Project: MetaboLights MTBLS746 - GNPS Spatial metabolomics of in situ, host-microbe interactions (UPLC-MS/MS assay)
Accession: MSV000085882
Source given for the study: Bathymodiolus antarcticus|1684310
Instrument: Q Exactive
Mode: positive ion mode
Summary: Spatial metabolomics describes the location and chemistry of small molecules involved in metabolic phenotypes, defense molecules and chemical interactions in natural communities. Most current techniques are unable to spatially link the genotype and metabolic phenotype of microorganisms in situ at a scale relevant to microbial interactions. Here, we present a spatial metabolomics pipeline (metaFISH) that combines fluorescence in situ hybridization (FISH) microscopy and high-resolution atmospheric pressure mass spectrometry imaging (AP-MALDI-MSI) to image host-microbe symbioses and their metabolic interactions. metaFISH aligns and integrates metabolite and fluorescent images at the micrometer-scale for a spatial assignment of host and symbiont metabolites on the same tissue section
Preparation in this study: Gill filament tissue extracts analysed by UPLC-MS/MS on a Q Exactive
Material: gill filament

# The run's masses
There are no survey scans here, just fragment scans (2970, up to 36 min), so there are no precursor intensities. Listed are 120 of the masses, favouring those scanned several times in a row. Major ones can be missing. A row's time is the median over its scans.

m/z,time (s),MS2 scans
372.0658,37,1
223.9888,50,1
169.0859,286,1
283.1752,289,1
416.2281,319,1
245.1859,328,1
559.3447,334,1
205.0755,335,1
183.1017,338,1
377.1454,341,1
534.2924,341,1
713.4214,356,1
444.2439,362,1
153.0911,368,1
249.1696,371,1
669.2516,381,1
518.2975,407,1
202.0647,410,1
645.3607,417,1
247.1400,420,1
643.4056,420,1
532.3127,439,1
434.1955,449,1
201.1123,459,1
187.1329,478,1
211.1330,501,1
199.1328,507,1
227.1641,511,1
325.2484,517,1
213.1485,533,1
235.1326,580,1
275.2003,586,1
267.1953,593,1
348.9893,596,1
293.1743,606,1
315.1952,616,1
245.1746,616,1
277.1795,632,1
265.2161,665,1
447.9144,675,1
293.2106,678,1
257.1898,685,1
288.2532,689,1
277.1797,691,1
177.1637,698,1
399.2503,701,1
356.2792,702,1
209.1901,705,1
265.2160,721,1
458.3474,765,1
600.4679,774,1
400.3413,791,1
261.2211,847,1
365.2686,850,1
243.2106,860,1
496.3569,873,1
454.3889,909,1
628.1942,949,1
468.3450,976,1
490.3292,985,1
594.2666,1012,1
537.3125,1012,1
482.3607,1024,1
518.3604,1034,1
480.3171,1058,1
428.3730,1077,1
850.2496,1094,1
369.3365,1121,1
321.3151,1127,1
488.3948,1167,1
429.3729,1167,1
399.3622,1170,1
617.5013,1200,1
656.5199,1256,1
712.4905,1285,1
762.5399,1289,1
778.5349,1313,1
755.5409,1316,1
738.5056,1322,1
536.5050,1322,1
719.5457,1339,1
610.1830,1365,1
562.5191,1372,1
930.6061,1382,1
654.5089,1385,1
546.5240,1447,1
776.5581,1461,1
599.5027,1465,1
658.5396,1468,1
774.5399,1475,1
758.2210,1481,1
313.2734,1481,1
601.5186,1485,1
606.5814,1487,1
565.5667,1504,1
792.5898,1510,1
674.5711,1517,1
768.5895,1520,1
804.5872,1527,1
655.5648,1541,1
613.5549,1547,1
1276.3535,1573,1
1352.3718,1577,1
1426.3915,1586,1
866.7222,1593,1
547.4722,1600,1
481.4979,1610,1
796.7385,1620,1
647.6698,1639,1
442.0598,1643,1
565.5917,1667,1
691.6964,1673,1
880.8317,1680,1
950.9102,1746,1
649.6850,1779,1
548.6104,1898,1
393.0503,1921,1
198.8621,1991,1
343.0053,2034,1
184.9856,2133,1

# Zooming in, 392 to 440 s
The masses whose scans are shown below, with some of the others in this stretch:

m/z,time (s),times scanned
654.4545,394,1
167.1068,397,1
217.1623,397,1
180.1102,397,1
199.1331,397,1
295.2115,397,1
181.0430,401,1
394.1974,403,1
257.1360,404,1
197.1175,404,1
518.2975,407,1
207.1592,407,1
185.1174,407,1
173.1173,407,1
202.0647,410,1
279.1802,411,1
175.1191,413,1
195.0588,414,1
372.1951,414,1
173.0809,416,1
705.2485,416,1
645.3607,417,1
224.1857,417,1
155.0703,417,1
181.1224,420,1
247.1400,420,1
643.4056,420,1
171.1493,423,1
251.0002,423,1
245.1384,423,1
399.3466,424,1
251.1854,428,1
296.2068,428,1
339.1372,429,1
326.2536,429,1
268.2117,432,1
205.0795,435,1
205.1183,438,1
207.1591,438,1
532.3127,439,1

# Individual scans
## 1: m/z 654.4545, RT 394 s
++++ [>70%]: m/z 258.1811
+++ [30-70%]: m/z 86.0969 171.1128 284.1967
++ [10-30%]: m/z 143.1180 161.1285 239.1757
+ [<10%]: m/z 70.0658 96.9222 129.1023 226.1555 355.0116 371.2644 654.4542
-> Small ions: 171.1128 C8H15N2O2+, 161.1285 C7H17N2O2+, 143.1180 C7H15N2O+, 129.1023 C6H13N2O+, 86.0969 C5H12N+, 70.0658 C4H8N+. Possible markers: 86.0969 (leucine or isoleucine immonium).

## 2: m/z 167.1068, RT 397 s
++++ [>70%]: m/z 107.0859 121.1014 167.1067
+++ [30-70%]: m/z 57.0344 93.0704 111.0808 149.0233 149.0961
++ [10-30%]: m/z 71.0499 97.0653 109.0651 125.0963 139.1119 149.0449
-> Likely formula C10H14O2 ([M+H]+, ion C10H15O2+). (p = 0.78).
Fragment ions: 57.0344 C3H5O+ (loss of C7H10O) | 71.0499 C4H7O+ (loss of C6H8O) | 93.0704 C7H9+ (loss of C3H6O2) | 97.0653 C6H9O+ (loss of C4H6O) | 107.0859 C8H11+ (loss of C2H4O2) | 109.0651 C7H9O+ (loss of C3H6O) | 111.0808 C7H11O+ (loss of C3H4O) | 121.1014 C9H13+ (loss of CH2O2) | 125.0963 C8H13O+ (loss of C2H2O) | 139.1119 C9H15O+ (loss of CO) | 149.0961 C10H13O+ (loss of H2O) | 167.1067 precursor

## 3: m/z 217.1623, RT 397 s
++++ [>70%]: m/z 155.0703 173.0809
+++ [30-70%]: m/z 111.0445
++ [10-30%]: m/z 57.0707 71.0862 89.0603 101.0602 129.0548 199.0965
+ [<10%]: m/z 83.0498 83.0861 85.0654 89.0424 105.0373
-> Small ions: 71.0862 C5H11+.

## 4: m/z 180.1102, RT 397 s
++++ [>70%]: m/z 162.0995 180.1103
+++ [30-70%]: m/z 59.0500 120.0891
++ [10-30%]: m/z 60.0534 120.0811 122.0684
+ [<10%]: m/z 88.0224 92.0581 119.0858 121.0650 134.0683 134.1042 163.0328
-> Neutral losses: H2O to 162.0995, C2H4O2 to 120.0891.

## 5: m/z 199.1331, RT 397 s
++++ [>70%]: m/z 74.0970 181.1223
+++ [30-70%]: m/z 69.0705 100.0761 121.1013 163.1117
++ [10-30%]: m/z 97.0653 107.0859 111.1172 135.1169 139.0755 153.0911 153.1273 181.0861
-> Likely formula C11H18O3 ([M+H]+, ion C11H19O3+). (p = 0.76).
Fragment ions: 69.0705 C5H9+ (loss of C6H10O3) | 97.0653 C6H9O+ (loss of C5H10O2) | 107.0859 C8H11+ (loss of C3H8O3) | 111.1172 C8H15+ (loss of C3H4O3) | 121.1013 C9H13+ (loss of C2H6O3) | 135.1169 C10H15+ (loss of CH2O2 + H2O) | 139.0755 C8H11O2+ (loss of C3H8O) | 153.0911 C9H13O2+ (loss of C2H6O) | 153.1273 C10H17O+ (loss of CH2O2) | 163.1117 C11H15O+ (loss of 2 H2O) | 181.1223 C11H17O2+ (loss of H2O)

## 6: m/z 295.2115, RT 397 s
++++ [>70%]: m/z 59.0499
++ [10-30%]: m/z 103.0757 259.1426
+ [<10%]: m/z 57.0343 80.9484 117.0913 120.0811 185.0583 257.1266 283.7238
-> Likely formula C14H30O6 ([M+H]+, ion C14H31O6+). (p = 0.92). Likely class: Organooxygen compounds. This scan alone may not settle the call.
Candidates for C14H30O6 [M+H]+, with the chance of each: 0.07 COCCOCCCOCCCOCCOCCOC (in silico) | 0.05 CC(O)COCC(C)OCCOC(C)COCC(C)O | 0.04 CC(O)COC(C)COCCOCC(C)OCC(C)O | 0.03 OCCCOCCCOCCCOCCOCCCO (in silico) | 0.81 other
Fragment ions: 59.0499 C3H7O+ | 103.0757 C5H11O2+ (loss of C9H20O4) | 117.0913 C6H13O2+ (loss of C8H18O4)

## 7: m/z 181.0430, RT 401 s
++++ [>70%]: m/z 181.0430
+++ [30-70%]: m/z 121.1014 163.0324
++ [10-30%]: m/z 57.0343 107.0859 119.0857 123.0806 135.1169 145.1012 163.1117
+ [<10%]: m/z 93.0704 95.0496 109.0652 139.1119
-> Neutral losses: H2O to 163.0324. Small ions: 95.0496 C6H7O+, 93.0704 C7H9+.

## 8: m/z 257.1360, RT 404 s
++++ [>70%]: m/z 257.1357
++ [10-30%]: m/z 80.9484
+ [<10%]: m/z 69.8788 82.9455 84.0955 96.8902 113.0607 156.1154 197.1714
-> Best ion formula, uncertain: C11H22NaO5+. This ion alone may not settle the call.

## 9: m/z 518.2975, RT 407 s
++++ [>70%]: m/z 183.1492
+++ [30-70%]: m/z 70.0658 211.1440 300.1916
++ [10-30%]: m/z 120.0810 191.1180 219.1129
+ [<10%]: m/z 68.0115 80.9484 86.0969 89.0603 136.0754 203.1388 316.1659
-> Small ions: 120.0810 C8H10N+, 86.0969 C5H12N+, 70.0658 C4H8N+. Possible markers: 120.0810 (phenylalanine immonium), 70.0658 (proline immonium).

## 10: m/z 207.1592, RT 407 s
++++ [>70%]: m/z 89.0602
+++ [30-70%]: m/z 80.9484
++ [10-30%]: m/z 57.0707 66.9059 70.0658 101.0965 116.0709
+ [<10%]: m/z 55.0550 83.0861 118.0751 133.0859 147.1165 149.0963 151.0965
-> Small ions: 133.0859 C6H13O3+, 101.0965 C6H13O+, 89.0602 C4H9O2+, 70.0658 C4H8N+. Possible markers: 89.0602 (polyethylene glycol unit).

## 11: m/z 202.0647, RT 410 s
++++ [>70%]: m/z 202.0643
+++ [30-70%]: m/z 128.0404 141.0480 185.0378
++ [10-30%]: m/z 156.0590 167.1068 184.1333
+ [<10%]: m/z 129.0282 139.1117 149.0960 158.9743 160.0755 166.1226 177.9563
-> Tentatively Ovothiol A, Cn1cnc(S)c1CC(N)C(=O)O or a related isomer (C7H11N3O2S, [M+H]+). (p = 0.50).
Candidates for C7H11N3O2S [M+H]+, with the chance of each: 0.31 Ovothiol A, Cn1cnc(S)c1CC(N)C(=O)O | 0.09 Cn1cnc(CC(N)C(=O)O)c1S | 0.05 Cn1c(CC(N)C(=O)O)c[nH]c1=S | 0.55 other
Fragment ions: 141.0480 C6H9N2S+ (loss of CH3NO2) | 156.0590 C6H10N3S+ (loss of CH2O2) | 185.0378 C7H9N2O2S+ (loss of NH3) | 202.0643 precursor

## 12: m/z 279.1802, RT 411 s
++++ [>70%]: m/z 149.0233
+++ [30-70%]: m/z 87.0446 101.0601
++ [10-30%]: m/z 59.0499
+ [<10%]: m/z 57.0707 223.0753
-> Likely formula C13H26O6 ([M+H]+, ion C13H27O6+).

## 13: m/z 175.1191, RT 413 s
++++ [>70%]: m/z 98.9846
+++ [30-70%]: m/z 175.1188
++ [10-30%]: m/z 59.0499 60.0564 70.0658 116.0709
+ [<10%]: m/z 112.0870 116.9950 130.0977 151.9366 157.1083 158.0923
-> Composition C6H15N4O2+; not identified further.

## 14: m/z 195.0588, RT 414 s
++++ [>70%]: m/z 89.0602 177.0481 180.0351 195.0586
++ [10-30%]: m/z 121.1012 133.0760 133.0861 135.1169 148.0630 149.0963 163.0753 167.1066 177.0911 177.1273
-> Neutral losses: H2O to 177.0481. Small ions: 133.0760 C8H9N2+.

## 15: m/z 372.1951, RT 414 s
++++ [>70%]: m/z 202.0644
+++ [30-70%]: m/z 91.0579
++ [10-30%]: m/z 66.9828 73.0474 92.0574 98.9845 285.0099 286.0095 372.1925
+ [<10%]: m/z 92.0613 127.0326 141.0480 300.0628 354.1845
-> Formula candidates: C17H30N3O4S+ 0.76. If right, neutral C17H29N3O4S, [M+H]+. Assuming C17H30N3O4S+: assigned ions: 354.1845 C17H28N3O3S+, 202.0644 C7H12N3O2S+, 141.0480 C6H9N2S+, 127.0326 C5H7N2S+, 91.0579 C4H11S+.

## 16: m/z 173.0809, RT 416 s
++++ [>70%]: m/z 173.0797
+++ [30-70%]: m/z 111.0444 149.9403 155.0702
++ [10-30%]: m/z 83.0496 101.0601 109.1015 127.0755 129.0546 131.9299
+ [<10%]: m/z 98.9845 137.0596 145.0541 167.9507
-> Composition C8H13O4+; not identified further. (p = 0.96).
Fragment ions: 83.0496 C5H7O+ (loss of C3H6O3) | 101.0601 C5H9O2+ (loss of C3H4O2) | 111.0444 C6H7O2+ (loss of C2H6O2) | 127.0755 C7H11O2+ (loss of CH2O2) | 129.0546 C6H9O3+ (loss of C2H4O) | 137.0596 C8H9O2+ (loss of 2 H2O) | 155.0702 C8H11O3+ (loss of H2O) | 173.0797 precursor

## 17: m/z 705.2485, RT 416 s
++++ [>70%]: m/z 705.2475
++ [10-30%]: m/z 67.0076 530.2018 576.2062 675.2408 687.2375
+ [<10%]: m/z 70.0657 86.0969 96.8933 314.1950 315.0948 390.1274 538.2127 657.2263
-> Neutral losses: CH2O to 675.2408. Small ions: 86.0969 C5H12N+, 70.0657 C4H8N+. Possible markers: 70.0657 (proline immonium).

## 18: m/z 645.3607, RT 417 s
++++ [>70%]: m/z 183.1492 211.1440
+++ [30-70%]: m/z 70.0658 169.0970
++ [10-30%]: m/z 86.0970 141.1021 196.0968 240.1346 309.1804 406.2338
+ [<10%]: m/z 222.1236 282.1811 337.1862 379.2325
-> Best ion formula, uncertain: C32H49N6O8+. (p = 0.64).
Fragment ions: 70.0658 C4H8N+ | 86.0970 C5H12N+ | 141.1021 C7H13N2O+ | 169.0970 C8H13N2O2+ | 183.1492 C10H19N2O+ | 196.0968 C10H14NO3+ | 211.1440 C11H19N2O2+ | 222.1236 C11H16N3O2+ | 240.1346 C11H18N3O3+ | 309.1804 C14H23N5O3+• | 337.1862 C15H29O8+

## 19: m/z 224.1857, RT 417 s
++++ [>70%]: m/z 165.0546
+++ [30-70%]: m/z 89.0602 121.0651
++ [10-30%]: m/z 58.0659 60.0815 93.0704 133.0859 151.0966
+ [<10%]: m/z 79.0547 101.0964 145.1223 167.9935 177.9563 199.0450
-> Composition C10H26NO4+; not identified further.

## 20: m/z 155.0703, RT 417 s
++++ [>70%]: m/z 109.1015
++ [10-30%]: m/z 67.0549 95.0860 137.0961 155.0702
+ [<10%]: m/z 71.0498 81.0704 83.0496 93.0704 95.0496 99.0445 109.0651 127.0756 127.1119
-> Likely formula C8H10O3 ([M+H]+, ion C8H11O3+). Much of the strong signal is not assigned to this ion.

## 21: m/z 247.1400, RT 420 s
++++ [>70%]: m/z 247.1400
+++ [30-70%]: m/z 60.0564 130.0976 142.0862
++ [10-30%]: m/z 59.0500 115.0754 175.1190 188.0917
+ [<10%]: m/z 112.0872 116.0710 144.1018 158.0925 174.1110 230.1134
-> Tentatively Octopine, CC(NC(CCCNC(=N)N)C(=O)O)C(=O)O or a related isomer (C9H18N4O4, [M+H]+). (p = 0.52).
Candidates for C9H18N4O4 [M+H]+, with the chance of each: 0.28 Octopine, CC(NC(CCCNC(=N)N)C(=O)O)C(=O)O | 0.72 other
Fragment ions: 59.0500 C3H7O+ (loss of C6H12N4O3) | 112.0872 C5H10N3+ (loss of C4H9NO4) | 115.0754 C6H11O2+ (loss of C3H8N4O2) | 116.0710 C5H10NO2+ (loss of C4H9N3O2) | 130.0976 C5H12N3O+ (loss of C4H7NO3) | 142.0862 C7H12NO2+ (loss of C2H7N3O2) | 144.1018 C7H14NO2+ (loss of C2H5N3O2) | 158.0925 C6H12N3O2+ (loss of C3H7NO2) | 175.1190 C6H15N4O2+ (loss of C3H4O2) | 188.0917 C8H14NO4+ (loss of CH5N3) | 230.1134 C9H16N3O4+ (loss of NH3) | 247.1400 precursor

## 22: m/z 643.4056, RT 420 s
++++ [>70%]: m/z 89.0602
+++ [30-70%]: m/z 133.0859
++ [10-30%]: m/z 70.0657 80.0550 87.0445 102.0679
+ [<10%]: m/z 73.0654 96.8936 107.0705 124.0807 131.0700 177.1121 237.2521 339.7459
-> Small ions: 133.0859 C6H13O3+, 89.0602 C4H9O2+, 87.0445 C4H7O2+, 70.0657 C4H8N+. Possible markers: 133.0859 (polyethylene glycol unit), 89.0602 (polyethylene glycol unit).

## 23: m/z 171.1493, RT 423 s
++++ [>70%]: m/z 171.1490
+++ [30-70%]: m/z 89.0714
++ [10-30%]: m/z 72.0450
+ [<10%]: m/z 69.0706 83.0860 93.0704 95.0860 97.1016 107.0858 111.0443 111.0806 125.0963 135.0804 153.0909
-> Tentatively 3-Cyclohexyl-1,1-dimethylurea, CN(C)C(=O)NC1CCCCC1 or a related isomer (C9H18N2O, [M+H]+). (p = 0.55).
Candidates for C9H18N2O [M+H]+, with the chance of each: 0.32 3-Cyclohexyl-1,1-dimethylurea, CN(C)C(=O)NC1CCCCC1 | 0.68 other
Fragment ions: 69.0706 C5H9+ (loss of C4H10N2O) | 72.0450 C3H6NO+ (loss of C6H13N) | 83.0860 C6H11+ (loss of C3H8N2O) | 89.0714 C3H9N2O+ (loss of C6H10) | 93.0704 C7H9+ | 95.0860 C7H11+ (loss of C2H8N2O) | 97.1016 C7H13+ (loss of C2H6N2O) | 107.0858 C8H11+ | 111.0806 C7H11O+ (loss of C2H8N2) | 125.0963 C8H13O+ (loss of CH6N2) | 171.1490 precursor

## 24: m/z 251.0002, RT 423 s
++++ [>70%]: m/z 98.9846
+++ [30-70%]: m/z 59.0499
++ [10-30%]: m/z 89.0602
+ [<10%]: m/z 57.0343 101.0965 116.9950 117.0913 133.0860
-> No confident match or formula.

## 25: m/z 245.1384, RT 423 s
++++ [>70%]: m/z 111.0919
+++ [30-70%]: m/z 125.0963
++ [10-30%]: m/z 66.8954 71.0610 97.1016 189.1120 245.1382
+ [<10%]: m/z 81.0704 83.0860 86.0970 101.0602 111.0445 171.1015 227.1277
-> Best ion formula, uncertain: C12H21O5+. Much of the strong signal is not assigned to this ion.

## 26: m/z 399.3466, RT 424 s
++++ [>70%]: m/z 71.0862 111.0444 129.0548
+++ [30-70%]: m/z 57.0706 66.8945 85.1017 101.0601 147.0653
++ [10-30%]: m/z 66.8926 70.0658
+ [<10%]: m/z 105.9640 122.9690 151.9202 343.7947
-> Small ions: 129.0548 C6H9O3+, 111.0444 C6H7O2+, 101.0601 C5H9O2+, 85.1017 C6H13+, 71.0862 C5H11+, 70.0658 C4H8N+.

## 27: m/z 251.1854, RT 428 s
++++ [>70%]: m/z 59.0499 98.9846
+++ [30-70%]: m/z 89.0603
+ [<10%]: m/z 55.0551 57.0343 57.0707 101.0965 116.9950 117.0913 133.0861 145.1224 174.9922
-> Likely formula C12H26O5 ([M+H]+, ion C12H27O5+). (p = 0.96). Likely class: Organooxygen compounds.
Candidates for C12H26O5 [M+H]+, with the chance of each: 0.46 Tetrapropylene glycol, CC(O)COC(C)COC(C)COC(C)CO | 0.10 3-[3-[3-(3-hydroxypropoxy)propoxy]propoxy]propan-1-ol, OCCCOCCCOCCCOCCCO | 0.06 CC(O)COCC(C)OC(C)COCC(C)O | 0.06 CC(O)COC(C)COCC(C)OCC(C)O | 0.06 1-[2-[2-(2-hydroxypropoxy)propoxy]propoxy]propan-2-ol, CC(O)COCC(C)OCC(C)OCC(C)O | 0.26 other
Fragment ions: 57.0343 C3H5O+ | 59.0499 C3H7O+ (loss of C9H20O4) | 89.0603 C4H9O2+ (loss of C8H18O3) | 101.0965 C6H13O+ (loss of C6H14O4) | 117.0913 C6H13O2+ (loss of C6H14O3) | 133.0861 C6H13O3+ (loss of C6H14O2)

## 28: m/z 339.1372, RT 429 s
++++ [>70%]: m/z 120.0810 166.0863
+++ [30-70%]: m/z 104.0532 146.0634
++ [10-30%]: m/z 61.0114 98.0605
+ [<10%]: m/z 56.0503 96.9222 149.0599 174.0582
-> Likely N-acetyl-methionyl-phenylalanine, CSCCC(NC(C)=O)C(=O)NC(Cc1ccccc1)C(=O)O or a close isomer (C16H22N2O4S, [M+H]+). (p = 0.78).
Fragment ions: 56.0503 C3H6N+ | 61.0114 C2H5S+ | 98.0605 C5H8NO+ | 104.0532 C4H10NS+ | 120.0810 C8H10N+ | 146.0634 C6H12NOS+ (loss of C10H11NO3) | 166.0863 C9H12NO2+ (loss of C7H11NO2S) | 174.0582 C7H12NO2S+ (loss of C9H11NO2)

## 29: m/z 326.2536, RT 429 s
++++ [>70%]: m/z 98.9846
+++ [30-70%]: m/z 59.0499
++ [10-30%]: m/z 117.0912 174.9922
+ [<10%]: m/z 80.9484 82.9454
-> Composition C15H36NO6+; not identified further. Much of the strong signal is not assigned to this ion.

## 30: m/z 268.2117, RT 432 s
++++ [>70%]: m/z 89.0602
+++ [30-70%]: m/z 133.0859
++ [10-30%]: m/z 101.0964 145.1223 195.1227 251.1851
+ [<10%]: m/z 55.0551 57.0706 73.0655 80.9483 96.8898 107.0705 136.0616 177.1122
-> Likely Tetraethyleneglycol monobutyl ether, CCCCOCCOCCOCCOCCO (C12H26O5, [M+NH4]+). (p = 0.90). Likely class: Organooxygen compounds.
Candidates for C12H26O5 [M+NH4]+, with the chance of each: 0.90 Tetraethyleneglycol monobutyl ether, CCCCOCCOCCOCCOCCO | 0.10 other
Fragment ions: 57.0706 C4H9+ (*CCCC) | 89.0602 C4H9O2+ (*CCOCCO) | 101.0964 C6H13O+ (*CCOCCCC) | 107.0705 C4H11O3+ (*OCCOCCO) | 133.0859 C6H13O3+ (*CCOCCOCCO) | 145.1223 C8H17O2+ (*CCOCCOCCCC) | 195.1227 C8H19O5+ (*OCCOCCOCCOCCO) | 251.1851 C12H27O5+ (loss of NH3)

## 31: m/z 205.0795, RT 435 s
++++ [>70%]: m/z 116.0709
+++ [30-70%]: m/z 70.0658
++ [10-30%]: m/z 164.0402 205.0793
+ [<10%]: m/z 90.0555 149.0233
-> No confident match or formula.

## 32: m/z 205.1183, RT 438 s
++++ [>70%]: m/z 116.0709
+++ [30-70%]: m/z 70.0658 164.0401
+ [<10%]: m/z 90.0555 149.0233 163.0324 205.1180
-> Likely formula C8H16N2O4 ([M+H]+, ion C8H17N2O4+). (p = 0.73). Likely class: Carboxylic acids and derivatives.
Fragment ions: 70.0658 C4H8N+ (loss of C4H9NO4) | 116.0709 C5H10NO2+ (loss of C3H7NO2) | 205.1180 precursor

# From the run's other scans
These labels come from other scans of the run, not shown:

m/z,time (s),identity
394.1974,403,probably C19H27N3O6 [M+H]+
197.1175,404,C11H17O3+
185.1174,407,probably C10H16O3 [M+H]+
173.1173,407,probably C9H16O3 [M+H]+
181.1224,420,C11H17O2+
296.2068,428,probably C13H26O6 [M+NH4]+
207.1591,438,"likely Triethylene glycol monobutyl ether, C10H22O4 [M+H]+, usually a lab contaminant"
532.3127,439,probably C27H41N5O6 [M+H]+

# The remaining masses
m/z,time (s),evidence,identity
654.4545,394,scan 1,unlabelled
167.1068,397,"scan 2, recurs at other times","probably C10H14O2 [M+H]+ (perhaps background, or a peak's tail)"
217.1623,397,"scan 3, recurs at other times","unlabelled (perhaps background, or a peak's tail)"
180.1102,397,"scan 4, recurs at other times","unlabelled (perhaps background, or a peak's tail)"
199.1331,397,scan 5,probably C11H18O3 [M+H]+
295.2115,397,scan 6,probably C14H30O6 [M+H]+
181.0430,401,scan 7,unlabelled
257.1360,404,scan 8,tentatively C11H22NaO5+
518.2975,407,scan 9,unlabelled
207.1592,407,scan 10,unlabelled
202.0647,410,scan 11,"tentatively Ovothiol A or an isomer, C7H11N3O2S [M+H]+"
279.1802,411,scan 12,probably C13H26O6 [M+H]+
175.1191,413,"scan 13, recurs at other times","probably C6H15N4O2+ (perhaps background, or a peak's tail)"
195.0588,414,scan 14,unlabelled
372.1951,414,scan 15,unlabelled
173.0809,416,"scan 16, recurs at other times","C8H13O4+ (perhaps background, or a peak's tail)"
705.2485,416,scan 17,unlabelled
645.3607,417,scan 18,tentatively C32H49N6O8+
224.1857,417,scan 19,probably C10H26NO4+
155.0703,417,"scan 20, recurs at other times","probably C8H10O3 [M+H]+ (the spectrum may be mixed) (perhaps background, or a peak's tail)"
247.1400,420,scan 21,"tentatively Octopine or an isomer, C9H18N4O4 [M+H]+"
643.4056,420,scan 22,unlabelled
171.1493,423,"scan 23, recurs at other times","tentatively 3-Cyclohexyl-1,1-dimethylurea or an isomer, C9H18N2O [M+H]+ (perhaps background, or a peak's tail)"
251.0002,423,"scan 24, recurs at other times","unlabelled (perhaps background, or a peak's tail)"
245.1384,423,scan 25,tentatively C12H21O5+ (the spectrum may be mixed)
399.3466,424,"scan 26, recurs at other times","unlabelled (perhaps background, or a peak's tail)"
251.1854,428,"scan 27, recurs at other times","probably C12H26O5 [M+H]+ (perhaps background, or a peak's tail)"
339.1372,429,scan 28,"likely N-acetyl-methionyl-phenylalanine or an isomer, C16H22N2O4S [M+H]+"
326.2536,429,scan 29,probably C15H36NO6+ (the spectrum may be mixed)
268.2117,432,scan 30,"likely Tetraethyleneglycol monobutyl ether, C12H26O5 [M+NH4]+, usually a lab contaminant"
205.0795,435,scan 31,unlabelled
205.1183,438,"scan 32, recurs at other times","probably C8H16N2O4 [M+H]+ (perhaps background, or a peak's tail)"